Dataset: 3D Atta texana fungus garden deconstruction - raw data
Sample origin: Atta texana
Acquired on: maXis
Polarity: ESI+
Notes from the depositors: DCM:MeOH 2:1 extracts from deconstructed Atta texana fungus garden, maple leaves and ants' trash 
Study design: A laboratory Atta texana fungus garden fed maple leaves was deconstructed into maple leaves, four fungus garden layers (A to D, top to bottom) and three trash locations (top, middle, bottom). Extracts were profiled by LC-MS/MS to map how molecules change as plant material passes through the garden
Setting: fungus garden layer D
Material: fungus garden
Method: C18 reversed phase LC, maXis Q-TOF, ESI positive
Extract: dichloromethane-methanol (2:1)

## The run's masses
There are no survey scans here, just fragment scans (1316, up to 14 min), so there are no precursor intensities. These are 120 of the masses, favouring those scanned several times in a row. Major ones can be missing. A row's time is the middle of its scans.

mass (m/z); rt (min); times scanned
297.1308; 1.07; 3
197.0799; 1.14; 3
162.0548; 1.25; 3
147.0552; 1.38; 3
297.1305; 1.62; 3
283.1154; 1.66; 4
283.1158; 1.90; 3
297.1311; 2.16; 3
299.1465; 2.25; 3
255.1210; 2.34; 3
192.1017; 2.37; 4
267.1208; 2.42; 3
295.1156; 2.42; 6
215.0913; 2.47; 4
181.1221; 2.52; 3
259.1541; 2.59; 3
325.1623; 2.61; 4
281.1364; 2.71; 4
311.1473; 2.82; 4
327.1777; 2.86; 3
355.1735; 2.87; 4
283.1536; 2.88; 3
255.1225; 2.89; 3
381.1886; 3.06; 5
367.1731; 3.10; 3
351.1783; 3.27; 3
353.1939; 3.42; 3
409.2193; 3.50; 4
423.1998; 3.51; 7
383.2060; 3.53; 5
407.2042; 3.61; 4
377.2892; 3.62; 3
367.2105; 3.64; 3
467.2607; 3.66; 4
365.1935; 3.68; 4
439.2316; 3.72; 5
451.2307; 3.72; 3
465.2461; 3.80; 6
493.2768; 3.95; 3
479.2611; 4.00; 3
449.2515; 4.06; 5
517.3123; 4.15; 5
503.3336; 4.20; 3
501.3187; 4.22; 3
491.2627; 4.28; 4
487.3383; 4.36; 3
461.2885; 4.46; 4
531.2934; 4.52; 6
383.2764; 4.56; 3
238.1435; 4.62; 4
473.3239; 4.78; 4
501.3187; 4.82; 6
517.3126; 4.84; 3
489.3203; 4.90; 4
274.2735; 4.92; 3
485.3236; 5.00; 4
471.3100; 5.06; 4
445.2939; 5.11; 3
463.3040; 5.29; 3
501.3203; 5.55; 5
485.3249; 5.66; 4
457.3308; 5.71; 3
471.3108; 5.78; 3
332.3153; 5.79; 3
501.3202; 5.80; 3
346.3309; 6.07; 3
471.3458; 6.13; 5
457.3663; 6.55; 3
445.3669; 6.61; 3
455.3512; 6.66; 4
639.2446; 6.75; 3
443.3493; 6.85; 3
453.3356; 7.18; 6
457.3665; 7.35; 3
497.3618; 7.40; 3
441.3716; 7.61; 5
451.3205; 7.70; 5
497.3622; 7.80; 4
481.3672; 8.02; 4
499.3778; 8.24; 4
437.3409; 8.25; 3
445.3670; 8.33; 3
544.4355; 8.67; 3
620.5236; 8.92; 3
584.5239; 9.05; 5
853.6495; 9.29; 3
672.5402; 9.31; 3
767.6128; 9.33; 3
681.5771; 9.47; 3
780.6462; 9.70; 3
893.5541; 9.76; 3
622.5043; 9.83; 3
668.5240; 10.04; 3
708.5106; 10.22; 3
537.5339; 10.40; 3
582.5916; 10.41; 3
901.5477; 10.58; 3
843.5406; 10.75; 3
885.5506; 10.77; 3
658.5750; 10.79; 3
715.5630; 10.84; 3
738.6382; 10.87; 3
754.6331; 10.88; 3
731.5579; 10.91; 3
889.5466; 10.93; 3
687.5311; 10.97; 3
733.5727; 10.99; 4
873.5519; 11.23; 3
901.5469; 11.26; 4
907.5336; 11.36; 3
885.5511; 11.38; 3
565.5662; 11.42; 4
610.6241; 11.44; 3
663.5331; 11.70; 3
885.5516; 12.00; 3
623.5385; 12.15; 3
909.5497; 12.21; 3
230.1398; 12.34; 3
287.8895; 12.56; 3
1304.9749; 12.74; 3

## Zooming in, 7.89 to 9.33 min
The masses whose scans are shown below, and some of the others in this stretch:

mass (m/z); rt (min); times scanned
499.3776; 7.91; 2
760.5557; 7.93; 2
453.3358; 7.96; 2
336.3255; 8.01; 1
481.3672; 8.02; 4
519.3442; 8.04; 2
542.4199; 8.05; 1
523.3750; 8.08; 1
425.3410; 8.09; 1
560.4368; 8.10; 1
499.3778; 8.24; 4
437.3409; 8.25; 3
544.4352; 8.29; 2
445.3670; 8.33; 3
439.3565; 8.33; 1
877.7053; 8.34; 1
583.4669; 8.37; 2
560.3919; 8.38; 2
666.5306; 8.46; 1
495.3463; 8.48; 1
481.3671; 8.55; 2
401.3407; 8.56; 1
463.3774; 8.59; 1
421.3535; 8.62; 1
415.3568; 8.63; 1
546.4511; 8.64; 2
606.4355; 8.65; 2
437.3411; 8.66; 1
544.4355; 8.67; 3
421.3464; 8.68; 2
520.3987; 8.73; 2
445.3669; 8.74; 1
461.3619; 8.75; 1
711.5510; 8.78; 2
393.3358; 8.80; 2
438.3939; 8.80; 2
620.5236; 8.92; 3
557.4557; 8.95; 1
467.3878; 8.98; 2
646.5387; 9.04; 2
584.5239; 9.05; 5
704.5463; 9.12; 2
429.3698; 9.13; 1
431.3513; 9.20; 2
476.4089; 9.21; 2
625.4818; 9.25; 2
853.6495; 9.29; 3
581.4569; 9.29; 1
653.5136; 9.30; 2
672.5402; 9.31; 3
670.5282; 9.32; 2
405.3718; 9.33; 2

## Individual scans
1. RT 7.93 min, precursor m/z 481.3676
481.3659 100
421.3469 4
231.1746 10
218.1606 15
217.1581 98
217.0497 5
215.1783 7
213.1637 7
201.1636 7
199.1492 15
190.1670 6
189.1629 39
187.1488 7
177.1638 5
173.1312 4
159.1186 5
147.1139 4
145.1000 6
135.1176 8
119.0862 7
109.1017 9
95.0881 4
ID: The ion is C32H49O3+.
Peaks:
481.3659 = C32H49O3+ precursor
421.3469 = C30H45O+
231.1746 = C16H23O+
217.1581 = C15H21O+
215.1783 = C16H23+
213.1637 = C16H21+
201.1636 = C15H21+
189.1629 = C14H21+
187.1488 = C14H19+
177.1638 = C13H21+
119.0862 = C9H11+
109.1017 = C8H13+

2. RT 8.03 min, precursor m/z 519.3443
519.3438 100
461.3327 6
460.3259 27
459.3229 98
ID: The ion is C32H48NaO4+. Another ion of the same compound would help confirm this.
Peaks:
519.3438 = C32H48NaO4+ precursor
459.3229 = C30H44NaO2+

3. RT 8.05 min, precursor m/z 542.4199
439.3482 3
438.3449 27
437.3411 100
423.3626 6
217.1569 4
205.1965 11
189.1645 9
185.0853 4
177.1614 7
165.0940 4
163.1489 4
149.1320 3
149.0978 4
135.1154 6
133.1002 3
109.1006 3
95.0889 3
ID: Ion C34H56NO4+, likely [M+NH4]+ of C34H52O4; structure open.
Peaks:
437.3411 = C30H45O2+
423.3626 = C30H47O+
189.1645 = C14H21+

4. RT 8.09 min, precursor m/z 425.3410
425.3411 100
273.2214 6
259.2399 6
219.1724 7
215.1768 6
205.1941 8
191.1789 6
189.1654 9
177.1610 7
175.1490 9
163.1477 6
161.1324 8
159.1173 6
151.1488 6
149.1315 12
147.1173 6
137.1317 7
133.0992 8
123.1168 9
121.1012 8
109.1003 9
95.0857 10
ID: The ion is C29H45O2+.
Peaks:
425.3411 = C29H45O2+ precursor
273.2214 = C19H29O+
205.1941 = C15H25+
191.1789 = C14H23+
163.1477 = C12H19+
161.1324 = C12H17+
159.1173 = C12H15+
151.1488 = C11H19+
149.1315 = C11H17+
147.1173 = C11H15+
137.1317 = C10H17+
123.1168 = C9H15+
109.1003 = C8H13+
95.0857 = C7H11+

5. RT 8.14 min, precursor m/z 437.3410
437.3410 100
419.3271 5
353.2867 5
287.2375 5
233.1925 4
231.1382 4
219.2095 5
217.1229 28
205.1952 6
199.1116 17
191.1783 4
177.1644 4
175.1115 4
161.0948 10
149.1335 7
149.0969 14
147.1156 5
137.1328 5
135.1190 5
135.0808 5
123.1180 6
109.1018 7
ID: The ion is C30H45O2+.
Peaks:
437.3410 = C30H45O2+ precursor
287.2375 = C20H31O+
231.1382 = C15H19O2+
219.2095 = C16H27+
217.1229 = C14H17O2+
205.1952 = C15H25+
199.1116 = C14H15O+
191.1783 = C14H23+
177.1644 = C13H21+
175.1115 = C12H15O+
149.0969 = C10H13O+
137.1328 = C10H17+
135.0808 = C9H11O+
109.1018 = C8H13+

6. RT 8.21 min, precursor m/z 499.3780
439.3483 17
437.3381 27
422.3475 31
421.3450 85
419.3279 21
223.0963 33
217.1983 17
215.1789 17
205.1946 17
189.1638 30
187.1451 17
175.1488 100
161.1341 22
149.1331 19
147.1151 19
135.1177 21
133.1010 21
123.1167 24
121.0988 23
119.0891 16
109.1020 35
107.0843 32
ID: The ion is C32H51O4+. Likely class: Prenol lipids.
Peaks:
421.3450 = C30H45O+
223.0963 = C12H15O4+
215.1789 = C16H23+
205.1946 = C15H25+
189.1638 = C14H21+
175.1488 = C13H19+
149.1331 = C11H17+
123.1167 = C9H15+
109.1020 = C8H13+

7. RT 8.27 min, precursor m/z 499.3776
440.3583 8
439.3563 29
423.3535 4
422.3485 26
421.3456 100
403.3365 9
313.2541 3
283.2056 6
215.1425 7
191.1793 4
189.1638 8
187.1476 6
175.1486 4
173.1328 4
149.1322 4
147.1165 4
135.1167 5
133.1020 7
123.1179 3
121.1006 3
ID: The ion is C32H51O4+.
Peaks:
439.3563 = C30H47O2+
421.3456 = C30H45O+
403.3365 = C30H43+
283.2056 = C20H27O+
215.1425 = C15H19O+
191.1793 = C14H23+
189.1638 = C14H21+
187.1476 = C14H19+
175.1486 = C13H19+
173.1328 = C13H17+
149.1322 = C11H17+

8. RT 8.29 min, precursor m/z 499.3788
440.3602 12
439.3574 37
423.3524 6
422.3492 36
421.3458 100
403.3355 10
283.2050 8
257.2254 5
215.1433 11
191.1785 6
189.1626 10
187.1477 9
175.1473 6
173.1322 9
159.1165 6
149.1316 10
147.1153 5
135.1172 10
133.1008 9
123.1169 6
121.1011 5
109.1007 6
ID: The ion is C32H51O4+.
Peaks:
439.3574 = C30H47O2+
421.3458 = C30H45O+
403.3355 = C30H43+
283.2050 = C20H27O+
257.2254 = C19H29+
215.1433 = C15H19O+
191.1785 = C14H23+
187.1477 = C14H19+
175.1473 = C13H19+
173.1322 = C13H17+
159.1165 = C12H15+
149.1316 = C11H17+
123.1169 = C9H15+
109.1007 = C8H13+

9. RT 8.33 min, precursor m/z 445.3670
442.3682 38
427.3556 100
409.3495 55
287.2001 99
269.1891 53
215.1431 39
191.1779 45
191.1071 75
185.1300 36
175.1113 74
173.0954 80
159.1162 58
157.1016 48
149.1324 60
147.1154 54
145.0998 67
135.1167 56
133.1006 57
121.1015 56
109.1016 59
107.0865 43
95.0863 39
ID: The ion is C29H49O3+. Likely class: Steroids and steroid derivatives.
Peaks:
427.3556 = C29H47O2+
287.2001 = C19H27O2+
215.1431 = C15H19O+
191.1071 = C12H15O2+
175.1113 = C12H15O+
173.0954 = C12H13O+
159.1162 = C12H15+
157.1016 = C12H13+
149.1324 = C11H17+
109.1016 = C8H13+
95.0863 = C7H11+

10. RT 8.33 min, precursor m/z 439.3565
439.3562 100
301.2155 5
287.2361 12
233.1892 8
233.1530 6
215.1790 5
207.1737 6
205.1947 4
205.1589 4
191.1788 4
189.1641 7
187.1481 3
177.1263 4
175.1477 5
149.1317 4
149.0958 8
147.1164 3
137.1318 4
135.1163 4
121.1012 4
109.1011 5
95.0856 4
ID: The ion is C30H47O2+.
Peaks:
439.3562 = C30H47O2+ precursor
301.2155 = C20H29O2+
287.2361 = C20H31O+
233.1892 = C16H25O+
233.1530 = C15H21O2+
215.1790 = C16H23+
207.1737 = C14H23O+
205.1947 = C15H25+
205.1589 = C14H21O+
191.1788 = C14H23+
189.1641 = C14H21+
187.1481 = C14H19+
177.1263 = C12H17O+
175.1477 = C13H19+
149.1317 = C11H17+
149.0958 = C10H13O+
147.1164 = C11H15+
137.1318 = C10H17+
109.1011 = C8H13+
95.0856 = C7H11+

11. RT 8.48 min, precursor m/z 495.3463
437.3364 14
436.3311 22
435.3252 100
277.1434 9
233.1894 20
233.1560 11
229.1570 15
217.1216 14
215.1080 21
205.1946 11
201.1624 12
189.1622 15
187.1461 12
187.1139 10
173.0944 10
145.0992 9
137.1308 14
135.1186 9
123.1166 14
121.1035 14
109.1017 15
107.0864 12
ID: The ion is C32H47O4+.
Peaks:
435.3252 = C30H43O2+
277.1434 = C16H21O4+
233.1894 = C16H25O+
217.1216 = C14H17O2+
205.1946 = C15H25+
123.1166 = C9H15+
109.1017 = C8H13+
107.0864 = C8H11+

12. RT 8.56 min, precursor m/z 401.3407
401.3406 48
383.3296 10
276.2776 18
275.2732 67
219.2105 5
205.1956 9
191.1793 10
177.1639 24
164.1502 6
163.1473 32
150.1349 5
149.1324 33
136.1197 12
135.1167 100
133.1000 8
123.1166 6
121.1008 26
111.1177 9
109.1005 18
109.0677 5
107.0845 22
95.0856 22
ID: The ion is C27H45O2+.
Peaks:
401.3406 = C27H45O2+ precursor
383.3296 = C27H43O+
275.2732 = C20H35+
219.2105 = C16H27+
205.1956 = C15H25+
191.1793 = C14H23+
177.1639 = C13H21+
163.1473 = C12H19+
149.1324 = C11H17+
123.1166 = C9H15+
111.1177 = C8H15+
109.1005 = C8H13+
107.0845 = C8H11+
95.0856 = C7H11+

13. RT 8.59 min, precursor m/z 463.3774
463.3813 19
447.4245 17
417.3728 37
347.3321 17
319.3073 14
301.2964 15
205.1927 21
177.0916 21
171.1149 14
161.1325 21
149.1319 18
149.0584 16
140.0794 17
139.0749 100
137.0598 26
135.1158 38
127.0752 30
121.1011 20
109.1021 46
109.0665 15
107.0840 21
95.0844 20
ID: The ion is C29H51O4+.
Peaks:
463.3813 = C29H51O4+ precursor
417.3728 = C28H49O2+
347.3321 = C24H43O+
177.0916 = C11H13O2+
161.1325 = C12H17+
149.1319 = C11H17+
139.0749 = C8H11O2+
137.0598 = C8H9O2+
127.0752 = C7H11O2+

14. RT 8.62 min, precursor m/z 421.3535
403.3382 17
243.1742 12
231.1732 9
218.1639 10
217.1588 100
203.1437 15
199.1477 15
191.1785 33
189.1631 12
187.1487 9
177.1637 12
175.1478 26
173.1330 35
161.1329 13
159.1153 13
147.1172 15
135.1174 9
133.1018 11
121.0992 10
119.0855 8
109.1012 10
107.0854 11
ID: By mass alone: 173.1330 C13H17+, 161.1329 C12H17+, 147.1172 C11H15+, 119.0855 C9H11+, 109.1012 C8H13+, 107.0854 C8H11+. Formula candidates: C24H45N4O2+, score 0.31. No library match.

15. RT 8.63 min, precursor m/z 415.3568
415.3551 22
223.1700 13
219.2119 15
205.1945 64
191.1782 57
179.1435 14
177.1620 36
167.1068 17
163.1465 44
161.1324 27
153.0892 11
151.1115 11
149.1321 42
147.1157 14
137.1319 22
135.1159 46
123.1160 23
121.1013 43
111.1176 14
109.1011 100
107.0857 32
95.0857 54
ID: The ion is C28H47O2+.
Peaks:
223.1700 = C14H23O2+
205.1945 = C15H25+
179.1435 = C12H19O+
167.1068 = C10H15O2+
161.1324 = C12H17+
151.1115 = C10H15O+
149.1321 = C11H17+
147.1157 = C11H15+
137.1319 = C10H17+
123.1160 = C9H15+
111.1176 = C8H15+
109.1011 = C8H13+
107.0857 = C8H11+
95.0857 = C7H11+

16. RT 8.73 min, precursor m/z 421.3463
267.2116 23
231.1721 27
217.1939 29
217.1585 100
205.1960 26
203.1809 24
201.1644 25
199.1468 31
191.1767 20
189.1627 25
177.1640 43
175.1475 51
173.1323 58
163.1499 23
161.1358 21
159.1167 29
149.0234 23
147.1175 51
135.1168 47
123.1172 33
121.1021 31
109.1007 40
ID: The ion is C30H45O+.
Peaks:
267.2116 = C20H27+
217.1939 = C16H25+
217.1585 = C15H21O+
201.1644 = C15H21+
189.1627 = C14H21+
177.1640 = C13H21+
175.1475 = C13H19+
173.1323 = C13H17+
159.1167 = C12H15+
147.1175 = C11H15+
123.1172 = C9H15+
109.1007 = C8H13+

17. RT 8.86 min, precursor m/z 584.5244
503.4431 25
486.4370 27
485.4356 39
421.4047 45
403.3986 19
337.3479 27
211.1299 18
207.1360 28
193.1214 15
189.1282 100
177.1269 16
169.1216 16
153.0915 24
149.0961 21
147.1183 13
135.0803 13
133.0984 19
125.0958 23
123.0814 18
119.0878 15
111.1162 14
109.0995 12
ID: Ion C35H70NO5+, likely [M+NH4]+ of C35H66O5; structure open.
Peaks:
503.4431 = C33H59O3+
485.4356 = C33H57O2+
421.4047 = C28H53O2+
337.3479 = C23H45O+
193.1214 = C12H17O2+
189.1282 = C13H17O+
177.1269 = C12H17O+
169.1216 = C10H17O2+
153.0915 = C9H13O2+
149.0961 = C10H13O+
135.0803 = C9H11O+
125.0958 = C8H13O+
111.1162 = C8H15+

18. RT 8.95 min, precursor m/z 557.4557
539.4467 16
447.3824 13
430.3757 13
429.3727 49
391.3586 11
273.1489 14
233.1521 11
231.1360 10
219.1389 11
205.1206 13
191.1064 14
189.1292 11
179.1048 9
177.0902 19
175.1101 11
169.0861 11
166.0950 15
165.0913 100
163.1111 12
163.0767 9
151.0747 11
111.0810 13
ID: The ion is C36H61O4+.
Peaks:
539.4467 = C36H59O3+
447.3824 = C29H51O3+
429.3727 = C29H49O2+
391.3586 = C26H47O2+
273.1489 = C17H21O3+
219.1389 = C14H19O2+
191.1064 = C12H15O2+
177.0902 = C11H13O2+
169.0861 = C9H13O3+
165.0913 = C10H13O2+
163.1111 = C11H15O+
151.0747 = C9H11O2+
111.0810 = C7H11O+

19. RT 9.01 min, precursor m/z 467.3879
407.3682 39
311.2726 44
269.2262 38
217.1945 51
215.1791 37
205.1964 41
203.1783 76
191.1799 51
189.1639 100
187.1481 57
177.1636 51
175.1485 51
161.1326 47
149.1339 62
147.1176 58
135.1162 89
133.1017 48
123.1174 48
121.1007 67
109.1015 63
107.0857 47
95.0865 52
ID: Ion C32H51O2+, likely [M+H]+ of C32H50O2; structure open. Likely class: Prenol lipids.
Peaks:
407.3682 = C30H47+
311.2726 = C23H35+
269.2262 = C20H29+
217.1945 = C16H25+
215.1791 = C16H23+
203.1783 = C15H23+
191.1799 = C14H23+
189.1639 = C14H21+
187.1481 = C14H19+
177.1636 = C13H21+
175.1485 = C13H19+
161.1326 = C12H17+
147.1176 = C11H15+
123.1174 = C9H15+
109.1015 = C8H13+
107.0857 = C8H11+

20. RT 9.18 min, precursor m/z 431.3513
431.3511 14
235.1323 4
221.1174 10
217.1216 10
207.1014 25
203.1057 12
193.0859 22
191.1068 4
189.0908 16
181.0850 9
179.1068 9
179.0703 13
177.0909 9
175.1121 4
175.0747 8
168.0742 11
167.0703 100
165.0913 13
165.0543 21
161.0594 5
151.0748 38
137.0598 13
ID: Tentative composition C28H47O3+.
Peaks:
431.3511 = C28H47O3+ precursor
235.1323 = C14H19O3+
221.1174 = C13H17O3+
217.1216 = C14H17O2+
207.1014 = C12H15O3+
203.1057 = C13H15O2+
193.0859 = C11H13O3+
191.1068 = C12H15O2+
189.0908 = C12H13O2+
181.0850 = C10H13O3+
179.1068 = C11H15O2+
179.0703 = C10H11O3+
177.0909 = C11H13O2+
175.1121 = C12H15O+
175.0747 = C11H11O2+
167.0703 = C9H11O3+
165.0913 = C10H13O2+
165.0543 = C9H9O3+
161.0594 = C10H9O2+
151.0748 = C9H11O2+
137.0598 = C8H9O2+

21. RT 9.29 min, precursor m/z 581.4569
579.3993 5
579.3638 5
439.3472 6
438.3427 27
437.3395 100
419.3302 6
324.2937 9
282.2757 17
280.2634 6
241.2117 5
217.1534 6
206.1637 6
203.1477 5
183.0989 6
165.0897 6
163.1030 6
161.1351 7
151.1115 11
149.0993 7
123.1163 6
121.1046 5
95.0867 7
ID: Tentative composition C38H61O4+.
Peaks:
437.3395 = C30H45O2+
419.3302 = C30H43O+
151.1115 = C10H15O+
123.1163 = C9H15+

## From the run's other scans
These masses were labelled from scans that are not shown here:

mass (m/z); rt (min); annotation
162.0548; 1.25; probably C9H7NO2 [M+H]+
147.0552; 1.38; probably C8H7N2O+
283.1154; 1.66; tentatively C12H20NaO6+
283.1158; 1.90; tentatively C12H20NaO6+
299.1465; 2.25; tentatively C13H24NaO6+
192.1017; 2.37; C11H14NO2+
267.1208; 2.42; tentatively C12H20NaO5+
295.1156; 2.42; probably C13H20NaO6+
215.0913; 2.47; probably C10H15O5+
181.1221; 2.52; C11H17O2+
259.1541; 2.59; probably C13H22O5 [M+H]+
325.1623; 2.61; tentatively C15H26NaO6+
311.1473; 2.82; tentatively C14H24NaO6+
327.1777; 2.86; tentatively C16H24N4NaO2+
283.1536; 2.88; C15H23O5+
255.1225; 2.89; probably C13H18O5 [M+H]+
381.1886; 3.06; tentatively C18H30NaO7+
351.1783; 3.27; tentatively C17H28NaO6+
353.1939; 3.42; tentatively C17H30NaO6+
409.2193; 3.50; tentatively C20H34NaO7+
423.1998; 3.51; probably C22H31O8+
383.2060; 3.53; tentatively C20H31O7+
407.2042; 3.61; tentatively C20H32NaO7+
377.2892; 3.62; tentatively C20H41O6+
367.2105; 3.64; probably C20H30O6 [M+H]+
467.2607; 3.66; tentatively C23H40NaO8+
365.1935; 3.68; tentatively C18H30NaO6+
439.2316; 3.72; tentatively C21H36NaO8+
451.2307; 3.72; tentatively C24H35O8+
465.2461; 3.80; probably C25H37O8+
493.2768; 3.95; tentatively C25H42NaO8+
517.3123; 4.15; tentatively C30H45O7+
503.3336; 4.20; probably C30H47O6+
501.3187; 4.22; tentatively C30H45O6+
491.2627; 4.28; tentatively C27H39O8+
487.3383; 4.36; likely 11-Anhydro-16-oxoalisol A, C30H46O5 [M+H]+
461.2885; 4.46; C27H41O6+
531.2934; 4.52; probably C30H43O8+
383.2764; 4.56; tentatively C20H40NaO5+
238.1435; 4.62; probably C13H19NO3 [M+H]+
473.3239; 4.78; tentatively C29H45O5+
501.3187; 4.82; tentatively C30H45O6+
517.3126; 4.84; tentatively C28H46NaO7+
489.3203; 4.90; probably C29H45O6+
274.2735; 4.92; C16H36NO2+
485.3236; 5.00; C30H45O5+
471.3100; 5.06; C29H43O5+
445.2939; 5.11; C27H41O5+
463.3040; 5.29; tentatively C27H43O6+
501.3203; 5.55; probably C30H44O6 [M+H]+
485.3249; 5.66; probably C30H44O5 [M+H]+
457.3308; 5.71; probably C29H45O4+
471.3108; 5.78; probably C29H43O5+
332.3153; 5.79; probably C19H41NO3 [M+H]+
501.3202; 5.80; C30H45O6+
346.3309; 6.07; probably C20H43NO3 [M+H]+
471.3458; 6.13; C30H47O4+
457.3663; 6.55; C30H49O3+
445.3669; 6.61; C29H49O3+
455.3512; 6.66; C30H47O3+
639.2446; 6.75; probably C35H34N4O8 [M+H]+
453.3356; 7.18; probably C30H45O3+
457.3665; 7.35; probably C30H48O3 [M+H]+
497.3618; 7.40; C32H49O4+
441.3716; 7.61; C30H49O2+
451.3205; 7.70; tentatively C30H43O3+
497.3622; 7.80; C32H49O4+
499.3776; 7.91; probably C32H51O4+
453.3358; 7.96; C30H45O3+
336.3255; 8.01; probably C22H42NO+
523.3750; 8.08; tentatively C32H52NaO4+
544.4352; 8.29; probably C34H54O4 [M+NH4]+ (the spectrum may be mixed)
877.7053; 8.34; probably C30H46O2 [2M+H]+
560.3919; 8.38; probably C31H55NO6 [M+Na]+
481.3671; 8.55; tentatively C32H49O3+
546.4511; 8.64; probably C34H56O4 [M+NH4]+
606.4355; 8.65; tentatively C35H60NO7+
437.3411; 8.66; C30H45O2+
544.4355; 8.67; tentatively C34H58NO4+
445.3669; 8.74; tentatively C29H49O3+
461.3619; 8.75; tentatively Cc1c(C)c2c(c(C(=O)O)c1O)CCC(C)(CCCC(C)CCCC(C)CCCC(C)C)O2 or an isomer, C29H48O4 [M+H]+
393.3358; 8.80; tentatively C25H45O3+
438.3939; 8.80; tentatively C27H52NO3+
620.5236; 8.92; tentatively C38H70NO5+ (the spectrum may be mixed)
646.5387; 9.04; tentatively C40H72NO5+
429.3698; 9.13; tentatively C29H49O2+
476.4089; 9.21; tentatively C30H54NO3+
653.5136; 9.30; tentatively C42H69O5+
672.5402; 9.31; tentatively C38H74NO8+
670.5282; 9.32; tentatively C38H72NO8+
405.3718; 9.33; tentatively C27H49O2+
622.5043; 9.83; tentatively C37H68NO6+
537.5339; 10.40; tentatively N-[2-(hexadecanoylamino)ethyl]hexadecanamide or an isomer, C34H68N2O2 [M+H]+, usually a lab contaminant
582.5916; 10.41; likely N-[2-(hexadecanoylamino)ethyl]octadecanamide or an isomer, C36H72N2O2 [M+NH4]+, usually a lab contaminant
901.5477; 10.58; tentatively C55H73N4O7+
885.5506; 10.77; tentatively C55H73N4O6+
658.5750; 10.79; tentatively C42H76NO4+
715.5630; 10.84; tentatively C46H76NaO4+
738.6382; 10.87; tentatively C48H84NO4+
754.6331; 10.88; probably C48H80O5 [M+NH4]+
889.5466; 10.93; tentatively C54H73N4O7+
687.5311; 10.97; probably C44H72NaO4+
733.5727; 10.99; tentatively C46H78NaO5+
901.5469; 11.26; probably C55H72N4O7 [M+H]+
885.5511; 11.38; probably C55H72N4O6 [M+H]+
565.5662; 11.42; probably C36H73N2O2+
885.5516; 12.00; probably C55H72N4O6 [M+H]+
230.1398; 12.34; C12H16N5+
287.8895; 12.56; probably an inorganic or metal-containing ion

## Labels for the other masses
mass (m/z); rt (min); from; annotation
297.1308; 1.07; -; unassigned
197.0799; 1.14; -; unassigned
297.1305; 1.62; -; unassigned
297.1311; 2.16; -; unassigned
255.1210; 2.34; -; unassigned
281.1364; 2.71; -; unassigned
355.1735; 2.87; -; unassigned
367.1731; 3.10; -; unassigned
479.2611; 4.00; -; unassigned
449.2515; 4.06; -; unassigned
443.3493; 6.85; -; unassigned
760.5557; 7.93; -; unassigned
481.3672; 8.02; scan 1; C32H49O3+
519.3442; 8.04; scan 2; probably C32H48NaO4+
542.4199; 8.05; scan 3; probably C34H52O4 [M+NH4]+
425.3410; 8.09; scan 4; C29H45O2+
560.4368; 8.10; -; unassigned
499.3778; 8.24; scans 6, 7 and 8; C32H51O4+
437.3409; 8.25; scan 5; C30H45O2+
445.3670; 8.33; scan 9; C29H49O3+
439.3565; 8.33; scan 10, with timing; probably [M+H]+ of the molecule that gives 877.7053 (C30H46O2)
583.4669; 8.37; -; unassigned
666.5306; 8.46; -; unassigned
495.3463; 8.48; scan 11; C32H47O4+
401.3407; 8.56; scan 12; C27H45O2+
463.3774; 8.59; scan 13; C29H51O4+
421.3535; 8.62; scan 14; unassigned
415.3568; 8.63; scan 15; C28H47O2+
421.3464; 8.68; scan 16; C30H45O+
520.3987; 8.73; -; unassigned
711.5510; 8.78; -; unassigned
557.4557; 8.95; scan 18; C36H61O4+
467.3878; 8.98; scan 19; probably C32H50O2 [M+H]+
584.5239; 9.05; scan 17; probably C35H66O5 [M+NH4]+
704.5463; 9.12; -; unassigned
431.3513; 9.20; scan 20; tentatively C28H47O3+
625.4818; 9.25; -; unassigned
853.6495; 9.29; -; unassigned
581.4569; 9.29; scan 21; tentatively C38H61O4+
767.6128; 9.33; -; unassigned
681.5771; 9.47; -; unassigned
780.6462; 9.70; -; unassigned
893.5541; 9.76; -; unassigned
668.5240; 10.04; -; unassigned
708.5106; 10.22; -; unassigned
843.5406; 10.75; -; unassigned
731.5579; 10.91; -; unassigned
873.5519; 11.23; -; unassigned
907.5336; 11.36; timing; probably [M+Na]+ of the molecule that gives 885.5511 (C55H72N4O6)
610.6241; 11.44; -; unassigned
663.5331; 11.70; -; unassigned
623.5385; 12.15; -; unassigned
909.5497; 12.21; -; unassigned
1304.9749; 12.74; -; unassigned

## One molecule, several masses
- At 8.34 min, 2 masses probably come from one molecule, C30H46O2: 877.7053 [2M+H]+ and 439.3565 [M+H]+.
- At 11.38 min, 2 masses probably come from one molecule, C55H72N4O6: 885.5511 [M+H]+ and 907.5336 [M+Na]+.